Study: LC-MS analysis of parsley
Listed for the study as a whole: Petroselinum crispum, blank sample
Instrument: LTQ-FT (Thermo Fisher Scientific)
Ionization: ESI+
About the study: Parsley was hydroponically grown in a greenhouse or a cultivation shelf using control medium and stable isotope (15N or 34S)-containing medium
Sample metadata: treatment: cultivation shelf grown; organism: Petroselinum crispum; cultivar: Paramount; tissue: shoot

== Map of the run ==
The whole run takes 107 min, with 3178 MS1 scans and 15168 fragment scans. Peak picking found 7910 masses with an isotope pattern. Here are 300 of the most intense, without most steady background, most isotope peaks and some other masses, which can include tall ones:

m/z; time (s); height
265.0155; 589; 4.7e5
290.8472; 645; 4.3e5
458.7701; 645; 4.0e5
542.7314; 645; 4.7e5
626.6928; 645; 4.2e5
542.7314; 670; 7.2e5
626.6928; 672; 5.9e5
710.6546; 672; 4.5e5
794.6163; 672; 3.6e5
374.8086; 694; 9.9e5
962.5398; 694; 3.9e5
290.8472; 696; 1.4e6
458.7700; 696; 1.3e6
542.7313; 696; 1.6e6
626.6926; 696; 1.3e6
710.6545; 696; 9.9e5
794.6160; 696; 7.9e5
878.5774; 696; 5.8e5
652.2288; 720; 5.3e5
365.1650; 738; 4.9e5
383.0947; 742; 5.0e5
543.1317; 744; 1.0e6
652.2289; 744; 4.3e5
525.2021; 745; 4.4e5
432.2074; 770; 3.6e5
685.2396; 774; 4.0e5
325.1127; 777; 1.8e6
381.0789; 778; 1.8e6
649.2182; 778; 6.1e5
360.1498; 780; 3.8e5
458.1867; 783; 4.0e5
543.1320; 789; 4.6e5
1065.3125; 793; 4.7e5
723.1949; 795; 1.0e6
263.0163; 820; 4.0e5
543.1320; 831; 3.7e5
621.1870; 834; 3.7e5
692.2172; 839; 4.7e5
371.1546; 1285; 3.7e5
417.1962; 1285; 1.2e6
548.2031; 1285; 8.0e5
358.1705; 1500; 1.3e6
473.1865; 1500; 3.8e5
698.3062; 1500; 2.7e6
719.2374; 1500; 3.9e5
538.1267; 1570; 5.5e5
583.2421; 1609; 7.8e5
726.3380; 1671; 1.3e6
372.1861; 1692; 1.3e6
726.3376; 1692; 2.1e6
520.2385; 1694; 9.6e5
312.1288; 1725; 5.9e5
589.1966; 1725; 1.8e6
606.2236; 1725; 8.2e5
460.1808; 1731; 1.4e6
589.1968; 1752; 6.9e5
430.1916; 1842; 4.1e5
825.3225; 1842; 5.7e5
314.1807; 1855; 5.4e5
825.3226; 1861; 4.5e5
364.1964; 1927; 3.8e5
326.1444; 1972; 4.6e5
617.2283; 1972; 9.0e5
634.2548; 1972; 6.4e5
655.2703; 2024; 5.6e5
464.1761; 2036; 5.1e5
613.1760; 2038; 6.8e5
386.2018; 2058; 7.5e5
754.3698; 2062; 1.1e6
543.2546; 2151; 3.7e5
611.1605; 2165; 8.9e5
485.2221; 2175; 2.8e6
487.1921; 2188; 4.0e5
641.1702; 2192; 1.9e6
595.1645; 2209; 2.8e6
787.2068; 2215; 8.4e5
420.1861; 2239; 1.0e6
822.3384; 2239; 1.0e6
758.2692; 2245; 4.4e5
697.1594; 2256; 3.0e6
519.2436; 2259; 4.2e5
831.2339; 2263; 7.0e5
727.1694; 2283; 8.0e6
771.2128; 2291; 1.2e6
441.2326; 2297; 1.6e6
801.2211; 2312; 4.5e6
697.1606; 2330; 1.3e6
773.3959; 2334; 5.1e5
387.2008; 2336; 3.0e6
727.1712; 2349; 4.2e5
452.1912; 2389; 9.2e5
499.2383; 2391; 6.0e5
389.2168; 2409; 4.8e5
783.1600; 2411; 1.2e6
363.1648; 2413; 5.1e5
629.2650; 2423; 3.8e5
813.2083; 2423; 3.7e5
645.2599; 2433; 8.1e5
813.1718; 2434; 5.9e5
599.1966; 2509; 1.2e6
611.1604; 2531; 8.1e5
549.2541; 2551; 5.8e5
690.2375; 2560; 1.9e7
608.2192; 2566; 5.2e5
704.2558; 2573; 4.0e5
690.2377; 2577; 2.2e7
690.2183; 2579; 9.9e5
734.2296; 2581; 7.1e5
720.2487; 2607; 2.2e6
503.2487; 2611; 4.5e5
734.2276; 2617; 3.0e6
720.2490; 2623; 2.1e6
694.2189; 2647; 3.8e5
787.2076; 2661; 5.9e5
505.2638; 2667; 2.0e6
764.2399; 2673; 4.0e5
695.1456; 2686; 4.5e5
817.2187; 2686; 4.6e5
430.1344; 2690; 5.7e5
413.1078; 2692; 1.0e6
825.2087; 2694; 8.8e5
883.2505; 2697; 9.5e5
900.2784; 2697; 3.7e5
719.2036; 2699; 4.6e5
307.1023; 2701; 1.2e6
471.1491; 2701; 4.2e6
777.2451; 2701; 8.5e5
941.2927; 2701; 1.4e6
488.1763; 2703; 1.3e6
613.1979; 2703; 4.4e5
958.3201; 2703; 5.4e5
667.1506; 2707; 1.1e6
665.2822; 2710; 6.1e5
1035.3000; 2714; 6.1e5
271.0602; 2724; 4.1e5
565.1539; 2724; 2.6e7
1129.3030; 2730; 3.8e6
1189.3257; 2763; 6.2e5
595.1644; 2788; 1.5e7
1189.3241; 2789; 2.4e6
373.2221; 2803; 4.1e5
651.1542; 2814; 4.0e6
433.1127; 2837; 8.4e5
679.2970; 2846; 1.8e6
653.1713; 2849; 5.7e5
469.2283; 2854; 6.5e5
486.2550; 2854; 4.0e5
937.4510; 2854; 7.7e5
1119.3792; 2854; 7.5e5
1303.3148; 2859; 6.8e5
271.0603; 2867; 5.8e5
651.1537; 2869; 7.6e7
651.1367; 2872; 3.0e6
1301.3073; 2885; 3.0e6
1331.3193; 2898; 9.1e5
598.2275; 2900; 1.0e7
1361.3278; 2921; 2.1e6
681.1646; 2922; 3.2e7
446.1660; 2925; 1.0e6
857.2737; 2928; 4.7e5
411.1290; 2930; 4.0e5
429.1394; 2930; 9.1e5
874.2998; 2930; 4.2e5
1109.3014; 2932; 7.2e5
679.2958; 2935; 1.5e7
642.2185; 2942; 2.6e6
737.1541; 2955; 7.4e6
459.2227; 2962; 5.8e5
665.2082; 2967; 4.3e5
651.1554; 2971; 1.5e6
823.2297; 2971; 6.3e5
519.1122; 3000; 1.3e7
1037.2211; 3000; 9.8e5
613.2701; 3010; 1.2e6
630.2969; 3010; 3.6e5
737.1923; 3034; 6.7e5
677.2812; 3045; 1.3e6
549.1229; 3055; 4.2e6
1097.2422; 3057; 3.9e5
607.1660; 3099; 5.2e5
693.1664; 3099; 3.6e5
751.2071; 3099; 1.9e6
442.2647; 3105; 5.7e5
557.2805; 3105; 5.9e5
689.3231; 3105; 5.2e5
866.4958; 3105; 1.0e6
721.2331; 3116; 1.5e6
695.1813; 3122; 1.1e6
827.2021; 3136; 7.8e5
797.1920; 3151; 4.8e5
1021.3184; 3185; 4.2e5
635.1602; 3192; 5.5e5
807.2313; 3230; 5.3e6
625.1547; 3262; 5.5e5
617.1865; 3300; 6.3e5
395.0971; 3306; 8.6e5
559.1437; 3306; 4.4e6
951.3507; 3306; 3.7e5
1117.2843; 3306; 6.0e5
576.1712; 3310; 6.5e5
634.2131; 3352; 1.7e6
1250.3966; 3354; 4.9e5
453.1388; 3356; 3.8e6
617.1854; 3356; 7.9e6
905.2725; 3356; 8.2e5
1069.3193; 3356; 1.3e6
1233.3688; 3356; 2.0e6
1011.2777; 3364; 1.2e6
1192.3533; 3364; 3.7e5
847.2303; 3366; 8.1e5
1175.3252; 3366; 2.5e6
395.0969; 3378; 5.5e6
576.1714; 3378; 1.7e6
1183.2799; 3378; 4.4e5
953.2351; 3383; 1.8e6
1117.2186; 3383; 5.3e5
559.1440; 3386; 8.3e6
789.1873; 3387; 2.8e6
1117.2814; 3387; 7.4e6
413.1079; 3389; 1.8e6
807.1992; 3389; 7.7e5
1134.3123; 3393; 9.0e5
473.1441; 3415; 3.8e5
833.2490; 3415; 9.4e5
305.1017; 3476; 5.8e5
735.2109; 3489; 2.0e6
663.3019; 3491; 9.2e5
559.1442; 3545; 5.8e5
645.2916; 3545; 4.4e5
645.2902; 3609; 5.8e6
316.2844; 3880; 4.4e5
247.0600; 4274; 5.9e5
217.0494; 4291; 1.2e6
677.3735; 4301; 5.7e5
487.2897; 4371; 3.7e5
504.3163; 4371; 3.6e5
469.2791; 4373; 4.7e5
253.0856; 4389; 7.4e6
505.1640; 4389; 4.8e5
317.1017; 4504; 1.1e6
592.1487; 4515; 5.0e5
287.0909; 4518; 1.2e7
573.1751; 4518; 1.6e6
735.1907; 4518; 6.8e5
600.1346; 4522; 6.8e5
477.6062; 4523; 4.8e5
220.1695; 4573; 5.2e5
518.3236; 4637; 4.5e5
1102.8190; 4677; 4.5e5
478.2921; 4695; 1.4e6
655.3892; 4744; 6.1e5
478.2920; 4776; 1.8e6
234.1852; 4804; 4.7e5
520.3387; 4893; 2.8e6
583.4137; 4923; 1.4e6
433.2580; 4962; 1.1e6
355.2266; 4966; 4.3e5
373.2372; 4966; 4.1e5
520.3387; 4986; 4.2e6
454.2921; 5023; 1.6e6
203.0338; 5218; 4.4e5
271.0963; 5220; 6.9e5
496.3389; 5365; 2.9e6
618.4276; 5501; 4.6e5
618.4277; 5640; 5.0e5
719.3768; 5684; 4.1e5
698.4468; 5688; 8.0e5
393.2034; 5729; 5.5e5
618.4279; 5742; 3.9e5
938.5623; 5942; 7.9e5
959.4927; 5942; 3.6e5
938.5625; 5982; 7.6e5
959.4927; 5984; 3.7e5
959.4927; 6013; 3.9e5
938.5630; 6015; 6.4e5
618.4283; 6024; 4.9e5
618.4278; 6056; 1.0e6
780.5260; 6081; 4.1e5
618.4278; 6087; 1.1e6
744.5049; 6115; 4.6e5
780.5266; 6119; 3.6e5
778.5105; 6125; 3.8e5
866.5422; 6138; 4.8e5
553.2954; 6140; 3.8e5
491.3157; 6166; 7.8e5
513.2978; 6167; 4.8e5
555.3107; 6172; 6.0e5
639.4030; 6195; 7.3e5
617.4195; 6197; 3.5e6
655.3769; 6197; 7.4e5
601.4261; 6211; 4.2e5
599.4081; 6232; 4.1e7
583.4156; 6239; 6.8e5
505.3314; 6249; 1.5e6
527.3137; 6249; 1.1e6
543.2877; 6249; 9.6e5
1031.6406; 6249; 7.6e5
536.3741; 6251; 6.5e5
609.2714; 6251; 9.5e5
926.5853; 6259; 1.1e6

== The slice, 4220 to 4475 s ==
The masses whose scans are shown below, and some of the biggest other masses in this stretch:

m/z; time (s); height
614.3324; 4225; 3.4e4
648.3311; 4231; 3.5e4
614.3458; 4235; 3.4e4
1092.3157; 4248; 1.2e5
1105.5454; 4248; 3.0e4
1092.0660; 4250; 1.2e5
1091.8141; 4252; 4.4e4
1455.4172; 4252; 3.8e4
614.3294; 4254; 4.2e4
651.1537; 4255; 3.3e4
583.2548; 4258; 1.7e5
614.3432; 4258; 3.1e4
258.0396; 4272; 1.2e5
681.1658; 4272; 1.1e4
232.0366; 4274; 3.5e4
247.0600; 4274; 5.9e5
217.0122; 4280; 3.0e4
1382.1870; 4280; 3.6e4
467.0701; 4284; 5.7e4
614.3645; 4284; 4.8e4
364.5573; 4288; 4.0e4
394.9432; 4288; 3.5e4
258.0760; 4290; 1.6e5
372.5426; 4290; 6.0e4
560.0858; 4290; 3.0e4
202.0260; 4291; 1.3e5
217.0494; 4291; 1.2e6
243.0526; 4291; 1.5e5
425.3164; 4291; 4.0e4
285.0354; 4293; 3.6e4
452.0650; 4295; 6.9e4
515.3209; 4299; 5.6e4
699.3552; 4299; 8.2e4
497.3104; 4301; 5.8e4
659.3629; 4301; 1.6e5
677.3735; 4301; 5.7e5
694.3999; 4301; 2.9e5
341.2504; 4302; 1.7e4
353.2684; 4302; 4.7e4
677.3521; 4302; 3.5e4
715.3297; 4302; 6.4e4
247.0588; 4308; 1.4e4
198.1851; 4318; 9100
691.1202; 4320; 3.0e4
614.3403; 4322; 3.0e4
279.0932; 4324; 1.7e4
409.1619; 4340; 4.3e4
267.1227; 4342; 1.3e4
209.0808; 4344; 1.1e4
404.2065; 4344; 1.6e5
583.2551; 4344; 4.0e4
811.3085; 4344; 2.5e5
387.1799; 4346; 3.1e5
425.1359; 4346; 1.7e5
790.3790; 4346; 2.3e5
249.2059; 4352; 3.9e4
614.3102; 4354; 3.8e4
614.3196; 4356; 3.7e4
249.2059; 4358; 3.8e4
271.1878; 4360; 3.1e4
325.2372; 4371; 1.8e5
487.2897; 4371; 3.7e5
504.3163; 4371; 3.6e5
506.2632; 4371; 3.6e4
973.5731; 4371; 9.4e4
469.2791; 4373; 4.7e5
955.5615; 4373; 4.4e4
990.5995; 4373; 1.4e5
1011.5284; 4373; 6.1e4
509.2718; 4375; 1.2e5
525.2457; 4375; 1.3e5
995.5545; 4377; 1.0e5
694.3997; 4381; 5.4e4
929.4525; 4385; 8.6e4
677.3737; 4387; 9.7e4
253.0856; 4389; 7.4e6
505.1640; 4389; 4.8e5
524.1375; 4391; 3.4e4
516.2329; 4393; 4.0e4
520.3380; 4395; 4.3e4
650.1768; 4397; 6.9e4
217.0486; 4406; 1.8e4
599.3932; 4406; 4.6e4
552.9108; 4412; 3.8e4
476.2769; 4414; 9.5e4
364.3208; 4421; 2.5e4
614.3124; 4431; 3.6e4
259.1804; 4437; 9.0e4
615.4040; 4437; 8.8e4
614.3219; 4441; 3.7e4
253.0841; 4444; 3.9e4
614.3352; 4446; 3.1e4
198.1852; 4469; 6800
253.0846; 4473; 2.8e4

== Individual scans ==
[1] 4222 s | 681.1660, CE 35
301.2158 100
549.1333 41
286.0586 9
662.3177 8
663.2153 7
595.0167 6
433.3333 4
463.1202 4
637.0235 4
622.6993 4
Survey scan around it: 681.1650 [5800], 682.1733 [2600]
Tentative composition C30H33O18+.

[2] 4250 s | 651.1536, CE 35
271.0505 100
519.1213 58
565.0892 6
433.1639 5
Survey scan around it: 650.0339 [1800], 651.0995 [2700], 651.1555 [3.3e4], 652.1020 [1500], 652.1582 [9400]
Ion formula C29H31O17+; adduct and structure open. This scan alone may not settle the call. Some main peaks are unassigned, so the spectrum may be mixed.

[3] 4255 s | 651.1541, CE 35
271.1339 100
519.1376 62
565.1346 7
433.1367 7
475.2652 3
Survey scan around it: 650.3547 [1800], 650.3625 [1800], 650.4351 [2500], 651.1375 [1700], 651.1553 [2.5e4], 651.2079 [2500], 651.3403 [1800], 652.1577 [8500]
Ion formula C29H31O17+; adduct and structure open. This scan alone may not settle the call. Confidence 0.98.
Fragment ions:
- m/z 271.1339 C17H19O3+

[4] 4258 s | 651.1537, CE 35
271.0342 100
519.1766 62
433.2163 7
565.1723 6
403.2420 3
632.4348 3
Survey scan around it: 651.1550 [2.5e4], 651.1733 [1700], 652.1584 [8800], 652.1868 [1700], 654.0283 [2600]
Ion formula C29H31O17+; adduct and structure open. This scan alone may not settle the call. Some main peaks are unassigned, so the spectrum may be mixed.

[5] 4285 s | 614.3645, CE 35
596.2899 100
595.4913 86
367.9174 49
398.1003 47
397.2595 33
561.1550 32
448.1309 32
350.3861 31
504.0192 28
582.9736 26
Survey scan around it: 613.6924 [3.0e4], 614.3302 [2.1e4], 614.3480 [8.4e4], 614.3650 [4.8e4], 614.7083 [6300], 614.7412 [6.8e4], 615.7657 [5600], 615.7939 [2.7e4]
Not annotated. The spectrum may be mixed.

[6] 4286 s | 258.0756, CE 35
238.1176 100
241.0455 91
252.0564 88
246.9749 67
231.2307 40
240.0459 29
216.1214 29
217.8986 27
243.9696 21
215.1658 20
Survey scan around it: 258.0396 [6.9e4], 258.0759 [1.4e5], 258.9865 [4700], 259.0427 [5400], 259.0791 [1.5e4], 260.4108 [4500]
Tentative composition C14H12NO4+. This ion alone may not settle the call. Some main peaks are unassigned, so the spectrum may be mixed.

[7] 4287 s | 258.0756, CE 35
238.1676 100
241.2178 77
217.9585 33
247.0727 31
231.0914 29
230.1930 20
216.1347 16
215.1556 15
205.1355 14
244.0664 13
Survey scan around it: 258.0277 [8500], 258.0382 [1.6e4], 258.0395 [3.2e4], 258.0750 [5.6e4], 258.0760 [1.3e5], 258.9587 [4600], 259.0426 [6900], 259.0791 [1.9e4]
Tentative composition C14H12NO4+. This ion alone may not settle the call. Some main peaks are unassigned, so the spectrum may be mixed.

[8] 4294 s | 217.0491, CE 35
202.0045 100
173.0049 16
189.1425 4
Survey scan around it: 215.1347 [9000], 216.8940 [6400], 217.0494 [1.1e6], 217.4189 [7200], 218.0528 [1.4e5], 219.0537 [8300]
Tentative composition C12H9O4+. This scan alone may not settle the call. Some main peaks are unassigned, so the spectrum may be mixed.

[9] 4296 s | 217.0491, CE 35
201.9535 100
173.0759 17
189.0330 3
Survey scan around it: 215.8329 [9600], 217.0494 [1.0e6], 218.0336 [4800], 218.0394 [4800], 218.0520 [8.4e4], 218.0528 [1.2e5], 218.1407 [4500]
Tentative composition C12H9O4+. This scan alone may not settle the call. Some main peaks are unassigned, so the spectrum may be mixed.

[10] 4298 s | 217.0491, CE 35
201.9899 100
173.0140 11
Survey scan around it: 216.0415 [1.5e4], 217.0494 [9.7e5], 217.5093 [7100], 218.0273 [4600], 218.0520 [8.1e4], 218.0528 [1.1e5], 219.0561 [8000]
Tentative composition C12H9O4+. This scan alone may not settle the call. Some main peaks are unassigned, so the spectrum may be mixed.

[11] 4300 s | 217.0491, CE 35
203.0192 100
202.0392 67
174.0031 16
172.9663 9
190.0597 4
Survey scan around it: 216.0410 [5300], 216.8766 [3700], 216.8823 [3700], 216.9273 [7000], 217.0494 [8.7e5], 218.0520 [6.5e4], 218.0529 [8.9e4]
Tentative composition C12H9O4+. This scan alone may not settle the call. Some main peaks are unassigned, so the spectrum may be mixed.

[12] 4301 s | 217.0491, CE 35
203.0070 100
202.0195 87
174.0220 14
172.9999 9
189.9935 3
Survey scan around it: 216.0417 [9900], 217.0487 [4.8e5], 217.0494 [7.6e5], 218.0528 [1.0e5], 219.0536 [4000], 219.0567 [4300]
Tentative composition C12H9O4+. This scan alone may not settle the call. Some main peaks are unassigned, so the spectrum may be mixed.

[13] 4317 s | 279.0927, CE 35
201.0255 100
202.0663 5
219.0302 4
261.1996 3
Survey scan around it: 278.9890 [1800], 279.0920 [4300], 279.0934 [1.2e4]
Formula candidates: C10H20N2O3PS+, score 0.34.

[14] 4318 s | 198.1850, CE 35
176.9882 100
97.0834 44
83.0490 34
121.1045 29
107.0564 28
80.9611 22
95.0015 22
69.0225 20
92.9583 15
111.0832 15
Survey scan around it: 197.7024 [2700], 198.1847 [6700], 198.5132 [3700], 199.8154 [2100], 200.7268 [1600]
Tentative composition C12H24NO+. Some main peaks are unassigned, so the spectrum may be mixed.

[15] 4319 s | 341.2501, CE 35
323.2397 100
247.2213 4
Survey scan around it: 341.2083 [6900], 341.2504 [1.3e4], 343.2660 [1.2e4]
Precursor loses H2O to 323.2397. Formula candidates: C20H37O2S+, score 0.09.

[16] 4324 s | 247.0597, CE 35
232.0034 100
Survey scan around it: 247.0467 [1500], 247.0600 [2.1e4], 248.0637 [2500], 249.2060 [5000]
Tentative composition C13H11O5+. Some main peaks are unassigned, so the spectrum may be mixed.

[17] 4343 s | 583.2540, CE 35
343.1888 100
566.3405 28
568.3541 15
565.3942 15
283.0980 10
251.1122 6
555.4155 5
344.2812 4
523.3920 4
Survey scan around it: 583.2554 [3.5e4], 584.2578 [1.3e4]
No annotation.

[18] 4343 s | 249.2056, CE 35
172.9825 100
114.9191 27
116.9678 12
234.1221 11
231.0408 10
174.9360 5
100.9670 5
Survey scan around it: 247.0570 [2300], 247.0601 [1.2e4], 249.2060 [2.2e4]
Likely inorganic or metal-containing ion. This scan alone may not settle the call. Confidence 0.78.

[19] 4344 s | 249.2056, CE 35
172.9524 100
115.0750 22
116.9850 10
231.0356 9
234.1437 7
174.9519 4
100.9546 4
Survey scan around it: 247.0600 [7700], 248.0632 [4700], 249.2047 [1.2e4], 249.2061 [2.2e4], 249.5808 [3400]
Likely inorganic or metal-containing ion. This scan alone may not settle the call. Confidence 0.78.

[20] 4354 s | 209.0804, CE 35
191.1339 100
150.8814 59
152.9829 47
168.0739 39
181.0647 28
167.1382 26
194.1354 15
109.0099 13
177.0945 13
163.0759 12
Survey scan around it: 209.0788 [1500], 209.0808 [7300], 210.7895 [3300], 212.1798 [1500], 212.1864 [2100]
Precursor loses CH2O2 to 163.0759.

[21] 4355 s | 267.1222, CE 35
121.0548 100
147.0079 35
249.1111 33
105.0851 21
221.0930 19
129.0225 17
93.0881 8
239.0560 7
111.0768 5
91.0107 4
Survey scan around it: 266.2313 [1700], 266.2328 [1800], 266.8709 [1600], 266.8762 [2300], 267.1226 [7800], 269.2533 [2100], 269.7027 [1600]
Tentative composition C14H19O5+. This spectrum alone may not be enough to confirm it. Some main peaks are unassigned, so the spectrum may be mixed.

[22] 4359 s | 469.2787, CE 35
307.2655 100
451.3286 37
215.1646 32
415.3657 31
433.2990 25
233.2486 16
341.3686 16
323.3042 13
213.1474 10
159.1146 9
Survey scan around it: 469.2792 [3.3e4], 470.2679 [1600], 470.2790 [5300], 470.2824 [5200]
Unassigned.

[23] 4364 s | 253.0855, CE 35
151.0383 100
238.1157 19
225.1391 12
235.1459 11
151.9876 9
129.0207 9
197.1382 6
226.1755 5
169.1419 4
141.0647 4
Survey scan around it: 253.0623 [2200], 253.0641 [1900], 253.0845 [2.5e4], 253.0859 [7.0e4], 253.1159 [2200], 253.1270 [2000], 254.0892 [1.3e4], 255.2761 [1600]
Tentative composition C16H13O3+. Confidence 0.57.
Fragment ions:
- m/z 151.0383 C8H7O3+ loss of C8H6

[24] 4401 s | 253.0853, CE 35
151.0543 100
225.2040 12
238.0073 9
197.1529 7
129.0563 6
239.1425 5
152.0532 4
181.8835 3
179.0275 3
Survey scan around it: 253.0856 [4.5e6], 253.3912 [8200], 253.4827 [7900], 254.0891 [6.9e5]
Formula candidates: C16H13O3+, score 0.14.

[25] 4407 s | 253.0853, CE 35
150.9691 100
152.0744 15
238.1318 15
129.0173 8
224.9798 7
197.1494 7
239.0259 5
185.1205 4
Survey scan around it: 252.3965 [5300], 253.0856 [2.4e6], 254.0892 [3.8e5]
Formula candidates: C8H17N2O5S+, score 0.24.

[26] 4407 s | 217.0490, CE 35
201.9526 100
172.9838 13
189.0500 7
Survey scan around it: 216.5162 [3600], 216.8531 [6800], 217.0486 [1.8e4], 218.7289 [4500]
Tentative composition C12H9O4+. This scan alone may not settle the call. Some main peaks are unassigned, so the spectrum may be mixed.

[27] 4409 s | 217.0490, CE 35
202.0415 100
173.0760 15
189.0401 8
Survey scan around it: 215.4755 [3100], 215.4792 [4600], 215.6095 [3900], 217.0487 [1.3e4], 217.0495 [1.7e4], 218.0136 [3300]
Tentative composition C12H9O4+. This scan alone may not settle the call. Some main peaks are unassigned, so the spectrum may be mixed.

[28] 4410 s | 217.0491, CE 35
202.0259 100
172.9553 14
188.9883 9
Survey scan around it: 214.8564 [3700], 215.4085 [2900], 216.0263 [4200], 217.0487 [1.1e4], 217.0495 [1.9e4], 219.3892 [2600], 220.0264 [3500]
Tentative composition C12H9O4+. Confidence 0.78.
Fragment ions:
- m/z 202.0259 C11H6O4+•
Ranked candidates for C12H8O4 [M+H]+:
- Bergapten, COc1c2ccoc2cc2oc(=O)ccc12 0.27
- methoxsalen, COc1c2occc2cc2ccc(=O)oc12 0.04
- something else 0.69

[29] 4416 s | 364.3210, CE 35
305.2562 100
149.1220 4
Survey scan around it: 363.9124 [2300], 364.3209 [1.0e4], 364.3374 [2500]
Tentative composition C23H42NO2+. Some main peaks are unassigned, so the spectrum may be mixed.

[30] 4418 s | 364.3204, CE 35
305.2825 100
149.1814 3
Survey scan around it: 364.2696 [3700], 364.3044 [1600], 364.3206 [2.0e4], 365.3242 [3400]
Tentative composition C23H42NO2+.

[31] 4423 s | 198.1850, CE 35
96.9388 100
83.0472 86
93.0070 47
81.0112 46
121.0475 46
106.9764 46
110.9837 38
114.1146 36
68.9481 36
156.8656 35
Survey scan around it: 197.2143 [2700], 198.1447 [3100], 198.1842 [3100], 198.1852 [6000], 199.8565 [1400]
Tentative composition C12H24NO+. Some main peaks are unassigned, so the spectrum may be mixed. The spectrum may be mixed.

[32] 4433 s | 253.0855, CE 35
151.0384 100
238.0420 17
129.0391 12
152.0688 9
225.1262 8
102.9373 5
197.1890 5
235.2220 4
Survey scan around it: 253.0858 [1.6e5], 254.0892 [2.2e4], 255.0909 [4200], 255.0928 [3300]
Formula candidates: C16H13O3+, score 0.22.

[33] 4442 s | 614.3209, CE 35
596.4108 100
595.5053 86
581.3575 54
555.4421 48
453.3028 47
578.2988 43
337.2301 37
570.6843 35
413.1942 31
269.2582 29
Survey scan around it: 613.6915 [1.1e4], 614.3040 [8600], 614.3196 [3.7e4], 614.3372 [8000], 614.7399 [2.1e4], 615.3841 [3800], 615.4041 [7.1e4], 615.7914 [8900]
Precursor loses 2 H2O to 578.2988. The spectrum may be mixed.

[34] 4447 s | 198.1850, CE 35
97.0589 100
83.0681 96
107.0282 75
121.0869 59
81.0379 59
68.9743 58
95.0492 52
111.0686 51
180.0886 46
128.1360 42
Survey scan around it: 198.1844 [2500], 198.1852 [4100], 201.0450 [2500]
Tentative composition C12H24NO+. Some main peaks are unassigned, so the spectrum may be mixed.

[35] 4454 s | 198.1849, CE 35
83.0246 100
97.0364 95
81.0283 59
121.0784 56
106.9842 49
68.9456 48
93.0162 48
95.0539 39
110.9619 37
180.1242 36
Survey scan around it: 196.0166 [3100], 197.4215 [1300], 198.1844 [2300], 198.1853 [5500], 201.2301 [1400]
Tentative composition C12H24NO+. Some main peaks are unassigned, so the spectrum may be mixed.

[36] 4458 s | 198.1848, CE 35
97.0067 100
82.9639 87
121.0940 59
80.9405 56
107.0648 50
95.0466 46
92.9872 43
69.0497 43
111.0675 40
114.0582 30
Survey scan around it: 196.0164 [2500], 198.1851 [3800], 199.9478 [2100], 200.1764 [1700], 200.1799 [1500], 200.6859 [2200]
Tentative composition C12H24NO+. This scan alone may not settle the call. Some main peaks are unassigned, so the spectrum may be mixed.

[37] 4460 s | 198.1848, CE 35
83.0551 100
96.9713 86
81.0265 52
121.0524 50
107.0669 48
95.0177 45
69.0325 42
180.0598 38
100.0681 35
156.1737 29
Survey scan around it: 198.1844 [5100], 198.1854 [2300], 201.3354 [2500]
Tentative composition C12H24NO+. This scan alone may not settle the call. Some main peaks are unassigned, so the spectrum may be mixed.

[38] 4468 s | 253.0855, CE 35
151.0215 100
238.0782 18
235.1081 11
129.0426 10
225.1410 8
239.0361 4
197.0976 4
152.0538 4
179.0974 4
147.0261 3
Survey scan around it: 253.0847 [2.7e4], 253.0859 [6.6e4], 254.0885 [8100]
Tentative composition C16H13O3+. This scan alone may not settle the call. Some main peaks are unassigned, so the spectrum may be mixed.

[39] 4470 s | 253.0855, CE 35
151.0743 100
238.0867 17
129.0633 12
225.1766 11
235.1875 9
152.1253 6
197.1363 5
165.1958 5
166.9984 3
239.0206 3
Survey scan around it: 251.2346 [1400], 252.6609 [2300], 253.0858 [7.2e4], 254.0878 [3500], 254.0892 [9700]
Tentative composition C16H13O3+. This scan alone may not settle the call.

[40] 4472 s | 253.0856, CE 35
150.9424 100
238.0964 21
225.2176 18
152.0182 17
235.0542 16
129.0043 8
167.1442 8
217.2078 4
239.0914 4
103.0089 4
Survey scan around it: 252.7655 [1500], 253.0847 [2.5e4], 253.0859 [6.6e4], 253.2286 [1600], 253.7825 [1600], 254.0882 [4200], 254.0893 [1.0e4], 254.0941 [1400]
Tentative composition C16H13O3+. This scan alone may not settle the call. Some main peaks are unassigned, so the spectrum may be mixed.

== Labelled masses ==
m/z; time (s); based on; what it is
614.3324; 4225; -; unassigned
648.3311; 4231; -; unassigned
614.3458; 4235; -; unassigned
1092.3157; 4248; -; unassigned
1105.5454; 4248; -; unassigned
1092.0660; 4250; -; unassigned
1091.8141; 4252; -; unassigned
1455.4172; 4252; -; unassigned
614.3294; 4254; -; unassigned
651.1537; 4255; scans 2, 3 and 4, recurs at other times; probably C29H31O17+ (the spectrum may be mixed) (perhaps background, or a peak's tail)
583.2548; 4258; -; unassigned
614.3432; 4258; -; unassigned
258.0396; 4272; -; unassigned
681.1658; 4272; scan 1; tentatively C30H33O18+
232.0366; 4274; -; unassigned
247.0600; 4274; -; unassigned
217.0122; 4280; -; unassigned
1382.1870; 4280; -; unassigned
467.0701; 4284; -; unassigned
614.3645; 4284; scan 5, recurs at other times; unassigned (perhaps background, or a peak's tail)
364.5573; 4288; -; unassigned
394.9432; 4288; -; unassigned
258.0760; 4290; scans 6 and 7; tentatively C14H12NO4+ (the spectrum may be mixed)
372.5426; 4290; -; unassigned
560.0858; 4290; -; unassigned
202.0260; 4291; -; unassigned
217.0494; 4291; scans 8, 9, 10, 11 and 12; tentatively C12H9O4+ (the spectrum may be mixed)
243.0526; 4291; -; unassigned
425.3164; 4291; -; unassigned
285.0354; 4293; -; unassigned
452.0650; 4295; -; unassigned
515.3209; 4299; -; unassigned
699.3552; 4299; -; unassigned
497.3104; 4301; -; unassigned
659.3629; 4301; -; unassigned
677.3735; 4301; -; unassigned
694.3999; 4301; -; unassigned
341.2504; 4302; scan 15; unassigned
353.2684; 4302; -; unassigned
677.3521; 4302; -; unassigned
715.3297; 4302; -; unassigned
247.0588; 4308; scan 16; tentatively C13H11O5+ (the spectrum may be mixed)
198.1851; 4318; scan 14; tentatively C12H24NO+ (the spectrum may be mixed)
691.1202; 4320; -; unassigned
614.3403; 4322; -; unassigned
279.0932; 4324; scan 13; unassigned
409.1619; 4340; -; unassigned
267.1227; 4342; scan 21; tentatively C14H19O5+ (the spectrum may be mixed)
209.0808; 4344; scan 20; unassigned
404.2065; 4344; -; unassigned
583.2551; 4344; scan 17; unassigned
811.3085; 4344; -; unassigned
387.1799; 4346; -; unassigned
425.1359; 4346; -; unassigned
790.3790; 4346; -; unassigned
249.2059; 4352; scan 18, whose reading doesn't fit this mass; unassigned
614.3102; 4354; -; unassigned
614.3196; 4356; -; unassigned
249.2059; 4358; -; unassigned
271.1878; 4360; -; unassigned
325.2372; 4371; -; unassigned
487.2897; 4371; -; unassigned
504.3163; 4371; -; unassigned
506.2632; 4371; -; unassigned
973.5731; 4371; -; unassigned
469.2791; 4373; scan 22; unassigned
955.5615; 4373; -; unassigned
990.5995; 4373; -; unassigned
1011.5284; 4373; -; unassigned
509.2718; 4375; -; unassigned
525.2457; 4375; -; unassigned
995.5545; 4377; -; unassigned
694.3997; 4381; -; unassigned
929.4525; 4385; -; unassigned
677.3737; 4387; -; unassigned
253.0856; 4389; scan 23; tentatively C16H13O3+
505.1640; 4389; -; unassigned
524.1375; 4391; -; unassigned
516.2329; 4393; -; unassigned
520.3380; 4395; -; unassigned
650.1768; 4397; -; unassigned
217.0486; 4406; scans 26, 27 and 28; tentatively C12H9O4+ (the spectrum may be mixed)
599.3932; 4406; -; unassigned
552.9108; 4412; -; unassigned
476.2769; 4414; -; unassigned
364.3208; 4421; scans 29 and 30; tentatively C23H42NO2+ (the spectrum may be mixed)
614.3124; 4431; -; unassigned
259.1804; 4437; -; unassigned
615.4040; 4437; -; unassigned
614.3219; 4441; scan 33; unassigned
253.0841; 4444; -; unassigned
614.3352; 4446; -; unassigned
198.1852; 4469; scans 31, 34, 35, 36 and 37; tentatively C12H24NO+ (the spectrum may be mixed)
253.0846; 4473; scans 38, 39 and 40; tentatively C16H13O3+ (the spectrum may be mixed)